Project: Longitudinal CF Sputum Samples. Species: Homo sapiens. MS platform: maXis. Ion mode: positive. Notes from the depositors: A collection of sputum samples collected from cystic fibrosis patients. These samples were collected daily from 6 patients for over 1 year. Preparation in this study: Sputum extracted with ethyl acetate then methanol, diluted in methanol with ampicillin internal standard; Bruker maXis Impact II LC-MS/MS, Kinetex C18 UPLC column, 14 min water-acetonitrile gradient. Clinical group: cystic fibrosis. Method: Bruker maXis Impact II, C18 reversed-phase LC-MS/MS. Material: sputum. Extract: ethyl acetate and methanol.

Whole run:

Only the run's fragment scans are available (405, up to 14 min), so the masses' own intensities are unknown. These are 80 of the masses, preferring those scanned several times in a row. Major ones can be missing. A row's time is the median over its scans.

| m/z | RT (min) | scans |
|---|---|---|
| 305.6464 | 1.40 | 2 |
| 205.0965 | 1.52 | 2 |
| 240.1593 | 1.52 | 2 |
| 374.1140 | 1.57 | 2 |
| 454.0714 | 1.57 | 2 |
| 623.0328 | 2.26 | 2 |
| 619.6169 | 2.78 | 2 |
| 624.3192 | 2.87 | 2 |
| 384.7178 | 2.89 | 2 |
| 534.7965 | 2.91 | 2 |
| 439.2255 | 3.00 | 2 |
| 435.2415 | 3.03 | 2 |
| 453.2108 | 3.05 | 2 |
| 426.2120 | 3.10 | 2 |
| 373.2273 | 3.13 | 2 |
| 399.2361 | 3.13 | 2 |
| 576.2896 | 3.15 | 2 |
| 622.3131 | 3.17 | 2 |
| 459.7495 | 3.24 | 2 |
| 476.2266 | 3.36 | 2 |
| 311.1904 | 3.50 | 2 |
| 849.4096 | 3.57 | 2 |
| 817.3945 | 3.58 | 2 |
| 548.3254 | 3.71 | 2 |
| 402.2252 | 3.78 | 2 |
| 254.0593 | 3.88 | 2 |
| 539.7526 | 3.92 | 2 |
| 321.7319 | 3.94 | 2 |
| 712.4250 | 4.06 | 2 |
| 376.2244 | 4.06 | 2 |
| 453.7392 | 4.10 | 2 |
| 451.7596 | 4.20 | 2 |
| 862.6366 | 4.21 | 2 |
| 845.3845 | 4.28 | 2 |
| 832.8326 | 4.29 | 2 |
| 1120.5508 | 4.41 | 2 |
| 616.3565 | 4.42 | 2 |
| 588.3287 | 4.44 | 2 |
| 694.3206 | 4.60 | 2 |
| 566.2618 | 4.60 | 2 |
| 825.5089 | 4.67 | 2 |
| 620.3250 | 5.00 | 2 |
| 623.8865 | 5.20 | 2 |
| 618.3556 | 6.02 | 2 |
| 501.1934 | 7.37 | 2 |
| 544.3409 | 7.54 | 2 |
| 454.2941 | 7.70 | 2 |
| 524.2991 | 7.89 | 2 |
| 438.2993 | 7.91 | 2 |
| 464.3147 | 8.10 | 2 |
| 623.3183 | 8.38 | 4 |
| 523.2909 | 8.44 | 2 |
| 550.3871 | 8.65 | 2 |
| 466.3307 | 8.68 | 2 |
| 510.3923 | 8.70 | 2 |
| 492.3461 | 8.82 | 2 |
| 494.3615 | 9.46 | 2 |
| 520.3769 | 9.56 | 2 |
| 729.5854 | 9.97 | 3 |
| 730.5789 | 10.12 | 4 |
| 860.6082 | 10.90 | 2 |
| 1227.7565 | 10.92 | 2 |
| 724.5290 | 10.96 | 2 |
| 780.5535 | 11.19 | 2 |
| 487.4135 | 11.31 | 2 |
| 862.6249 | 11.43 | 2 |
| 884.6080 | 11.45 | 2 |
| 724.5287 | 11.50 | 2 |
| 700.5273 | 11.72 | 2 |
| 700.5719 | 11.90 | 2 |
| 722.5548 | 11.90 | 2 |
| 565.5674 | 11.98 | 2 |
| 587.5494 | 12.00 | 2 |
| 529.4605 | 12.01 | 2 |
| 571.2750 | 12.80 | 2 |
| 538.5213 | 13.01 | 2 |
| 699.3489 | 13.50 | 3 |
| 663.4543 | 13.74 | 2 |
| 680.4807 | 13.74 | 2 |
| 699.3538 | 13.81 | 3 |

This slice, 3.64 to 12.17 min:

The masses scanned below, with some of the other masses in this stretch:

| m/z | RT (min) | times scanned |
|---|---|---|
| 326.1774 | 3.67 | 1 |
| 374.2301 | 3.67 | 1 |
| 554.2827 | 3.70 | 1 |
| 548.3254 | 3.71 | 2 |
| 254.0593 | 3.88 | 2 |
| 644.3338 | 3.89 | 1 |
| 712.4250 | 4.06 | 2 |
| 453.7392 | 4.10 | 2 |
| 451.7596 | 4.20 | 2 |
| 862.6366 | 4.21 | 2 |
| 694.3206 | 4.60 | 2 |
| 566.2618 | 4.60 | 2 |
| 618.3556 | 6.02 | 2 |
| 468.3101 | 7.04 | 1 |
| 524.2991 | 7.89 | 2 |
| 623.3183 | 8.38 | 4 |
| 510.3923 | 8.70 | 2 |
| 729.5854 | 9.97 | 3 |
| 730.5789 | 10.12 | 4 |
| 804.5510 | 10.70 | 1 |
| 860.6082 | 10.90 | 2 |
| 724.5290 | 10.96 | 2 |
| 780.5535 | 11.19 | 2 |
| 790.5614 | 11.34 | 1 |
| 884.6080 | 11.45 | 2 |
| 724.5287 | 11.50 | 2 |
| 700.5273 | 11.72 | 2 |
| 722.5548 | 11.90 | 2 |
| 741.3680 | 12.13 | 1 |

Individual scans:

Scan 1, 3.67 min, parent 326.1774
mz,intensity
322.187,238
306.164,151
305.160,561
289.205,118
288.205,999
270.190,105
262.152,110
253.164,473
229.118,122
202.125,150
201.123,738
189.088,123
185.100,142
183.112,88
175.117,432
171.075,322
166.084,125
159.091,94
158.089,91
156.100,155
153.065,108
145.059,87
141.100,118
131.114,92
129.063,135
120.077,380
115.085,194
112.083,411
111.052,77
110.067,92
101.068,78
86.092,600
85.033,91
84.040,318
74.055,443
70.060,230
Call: Formula: undetermined. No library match.

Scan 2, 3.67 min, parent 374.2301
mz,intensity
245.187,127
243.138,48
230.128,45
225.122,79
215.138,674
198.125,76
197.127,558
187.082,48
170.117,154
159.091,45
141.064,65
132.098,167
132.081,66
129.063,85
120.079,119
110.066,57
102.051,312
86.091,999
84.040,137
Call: C17H32N3O6+; most likely C17H31N3O6 as [M+H]+. No structure assigned. This scan alone may not settle the call. Confidence 0.85.
Peak assignments: 132.081 C9H10N+; 159.091 C10H11N2+; 170.117 C9H16NO2+; 197.127 C10H17N2O2+ (loss of C7H15NO4); 215.138 C10H19N2O3+ (loss of C7H13NO3); 243.138 C16H19O2+; 245.187 C15H23N3+•

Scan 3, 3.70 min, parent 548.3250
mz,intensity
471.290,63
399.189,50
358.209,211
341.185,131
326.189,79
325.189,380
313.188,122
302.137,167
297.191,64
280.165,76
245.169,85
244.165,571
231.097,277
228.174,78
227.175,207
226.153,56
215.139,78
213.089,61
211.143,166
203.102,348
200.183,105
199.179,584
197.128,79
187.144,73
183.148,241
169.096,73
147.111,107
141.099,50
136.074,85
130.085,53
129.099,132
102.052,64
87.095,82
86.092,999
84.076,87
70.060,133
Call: Tentative composition C27H50NO8S+. The call may need more than this one scan. Much of the strong signal is not assigned to this ion.

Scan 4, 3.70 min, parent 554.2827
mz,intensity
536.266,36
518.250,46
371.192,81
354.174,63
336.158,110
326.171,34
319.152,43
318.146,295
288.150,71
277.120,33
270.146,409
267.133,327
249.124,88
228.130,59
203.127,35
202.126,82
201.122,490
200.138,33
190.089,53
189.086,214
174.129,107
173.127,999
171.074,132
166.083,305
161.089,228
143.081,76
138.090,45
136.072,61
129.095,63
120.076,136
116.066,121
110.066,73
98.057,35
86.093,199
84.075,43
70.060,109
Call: C25H40N5O9+; most likely C25H39N5O9 as [M+H]+. No structure assigned. Confidence 0.87.
Peak assignments: 136.072 C3H10N3O3+; 143.081 C6H11N2O2+; 171.074 C5H9N5O2+•; 189.086 C7H13N2O4+; 201.122 C9H17N2O3+; 228.130 C5H18N5O5+; 249.124 C13H17N2O3+; 267.133 C13H19N2O4+; 336.158 C18H24O6+•; 371.192 C16H27N4O6+ (loss of C9H13NO3)
Chance of each structure for C25H39N5O9 [M+H]+: 7% CC(C)CC(NC(=O)C(N)CO)C(=O)NC(CO)C(=O)NC(C(=O)NC(Cc1ccccc1)C(=O)O)C(C)O (in silico); 4% CCC(C)C(NC(=O)C(N)CO)C(=O)NC(CO)C(=O)NC(C(=O)NC(Cc1ccccc1)C(=O)O)C(C)O (in silico); 89% other

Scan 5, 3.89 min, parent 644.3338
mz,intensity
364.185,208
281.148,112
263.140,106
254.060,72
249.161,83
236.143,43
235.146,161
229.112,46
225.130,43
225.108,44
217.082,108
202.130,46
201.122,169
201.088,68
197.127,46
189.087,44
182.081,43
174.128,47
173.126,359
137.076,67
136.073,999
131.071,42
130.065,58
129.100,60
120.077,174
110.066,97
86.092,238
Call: C32H46N5O9+; most likely C32H45N5O9 as [M+H]+. No structure assigned. Confidence 0.96.
Peak assignments: 130.065 C9H8N+; 182.081 C9H12NO3+; 189.087 C7H13N2O4+; 201.088 C8H13N2O4+; 201.122 C9H17N2O3+; 202.130 C7H16N5O2+; 217.082 C8H13N2O5+; 225.108 C7H17N2O6+; 236.143 C17H18N+; 249.161 C14H21N2O2+; 263.140 C14H19N2O3+; 364.185 C18H26N3O5+

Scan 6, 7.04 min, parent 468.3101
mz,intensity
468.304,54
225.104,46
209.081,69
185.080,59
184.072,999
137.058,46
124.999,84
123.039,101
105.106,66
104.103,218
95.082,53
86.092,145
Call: Ion formula C22H47NO7P+; adduct and structure open. Confidence 1.00. Class: Glycerophospholipids.
Peak assignments: 124.999 C2H6O4P+; 185.080 C9H13O4+; 209.081 C11H13O4+; 468.304 C22H47NO7P+ (precursor)

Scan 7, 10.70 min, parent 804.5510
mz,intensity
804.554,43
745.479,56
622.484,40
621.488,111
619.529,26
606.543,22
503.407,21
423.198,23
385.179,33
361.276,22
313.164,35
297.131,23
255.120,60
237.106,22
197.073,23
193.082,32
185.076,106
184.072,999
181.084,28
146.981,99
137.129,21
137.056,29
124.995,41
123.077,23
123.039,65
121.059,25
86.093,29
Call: Ion formula C46H79NO8P+; adduct and structure open. Confidence 0.94. Class: Glycerophospholipids.
Peak assignments: 745.479 C43H70O8P+ (loss of C3H9N); 804.554 C46H79NO8P+ (precursor)

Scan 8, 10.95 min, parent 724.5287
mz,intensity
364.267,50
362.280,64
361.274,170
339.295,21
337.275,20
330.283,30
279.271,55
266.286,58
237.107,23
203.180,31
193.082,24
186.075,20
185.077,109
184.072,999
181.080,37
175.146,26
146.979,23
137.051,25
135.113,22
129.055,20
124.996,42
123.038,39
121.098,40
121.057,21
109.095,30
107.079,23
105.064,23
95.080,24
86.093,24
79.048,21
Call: C41H75NO7P+; most likely C41H74NO7P as [M+H]+. No structure assigned. Confidence 0.96. Class: Glycerophospholipids.
Peak assignments: 184.072 C5H15NO4P+; 361.274 C23H37O3+

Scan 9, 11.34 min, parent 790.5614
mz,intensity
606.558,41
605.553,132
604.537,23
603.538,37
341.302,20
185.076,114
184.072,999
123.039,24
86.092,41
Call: C42H81NO10P+; most likely C42H80NO10P as [M+H]+. No structure assigned. Confidence 0.91. Class: Glycerophospholipids.
Peak assignments: 184.072 C5H15NO4P+; 605.553 C39H73O4+ (loss of C3H8NO6P)

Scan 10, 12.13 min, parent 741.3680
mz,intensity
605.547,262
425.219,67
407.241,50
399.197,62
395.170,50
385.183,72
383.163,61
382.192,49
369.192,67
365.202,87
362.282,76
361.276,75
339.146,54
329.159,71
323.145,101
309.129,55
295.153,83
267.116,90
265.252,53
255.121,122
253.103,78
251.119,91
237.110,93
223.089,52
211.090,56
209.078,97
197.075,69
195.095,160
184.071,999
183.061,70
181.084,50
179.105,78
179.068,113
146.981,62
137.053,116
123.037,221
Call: C40H47F2N8O4+ fits the precursor's mass; [M+H]+ of C40H46F2N8O4. Structure not assigned.
Peak assignments: 123.037 C3H5F2N2O+; 184.071 C7H10N3O3+

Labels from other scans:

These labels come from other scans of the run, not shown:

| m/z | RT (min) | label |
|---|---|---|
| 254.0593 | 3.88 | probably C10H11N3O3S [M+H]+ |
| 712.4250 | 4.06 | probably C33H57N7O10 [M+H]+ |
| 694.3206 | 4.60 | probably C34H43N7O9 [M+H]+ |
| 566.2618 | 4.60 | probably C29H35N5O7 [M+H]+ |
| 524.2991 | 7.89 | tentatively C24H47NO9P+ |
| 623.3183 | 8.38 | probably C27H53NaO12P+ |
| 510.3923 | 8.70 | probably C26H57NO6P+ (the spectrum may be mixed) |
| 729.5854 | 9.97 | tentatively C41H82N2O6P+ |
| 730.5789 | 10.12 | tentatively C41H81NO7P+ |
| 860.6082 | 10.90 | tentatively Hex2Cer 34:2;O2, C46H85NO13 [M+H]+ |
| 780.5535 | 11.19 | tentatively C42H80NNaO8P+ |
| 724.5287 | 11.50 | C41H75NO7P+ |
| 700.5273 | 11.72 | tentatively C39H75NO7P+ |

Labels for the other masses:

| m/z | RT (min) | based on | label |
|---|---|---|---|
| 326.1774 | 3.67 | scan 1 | unknown |
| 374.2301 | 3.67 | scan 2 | probably C17H31N3O6 [M+H]+ |
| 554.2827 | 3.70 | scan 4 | probably C25H39N5O9 [M+H]+ |
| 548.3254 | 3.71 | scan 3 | tentatively C27H50NO8S+ (the spectrum may be mixed) |
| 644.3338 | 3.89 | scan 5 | probably C32H45N5O9 [M+H]+ |
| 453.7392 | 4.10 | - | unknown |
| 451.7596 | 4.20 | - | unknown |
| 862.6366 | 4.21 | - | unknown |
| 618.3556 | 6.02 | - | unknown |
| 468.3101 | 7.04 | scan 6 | C22H47NO7P+ |
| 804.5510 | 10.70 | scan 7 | C46H79NO8P+ |
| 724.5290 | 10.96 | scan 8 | probably C41H74NO7P [M+H]+ |
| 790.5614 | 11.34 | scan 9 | probably C42H80NO10P [M+H]+ |
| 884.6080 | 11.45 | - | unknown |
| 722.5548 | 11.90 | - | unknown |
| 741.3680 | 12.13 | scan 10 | probably C40H46F2N8O4 [M+H]+ |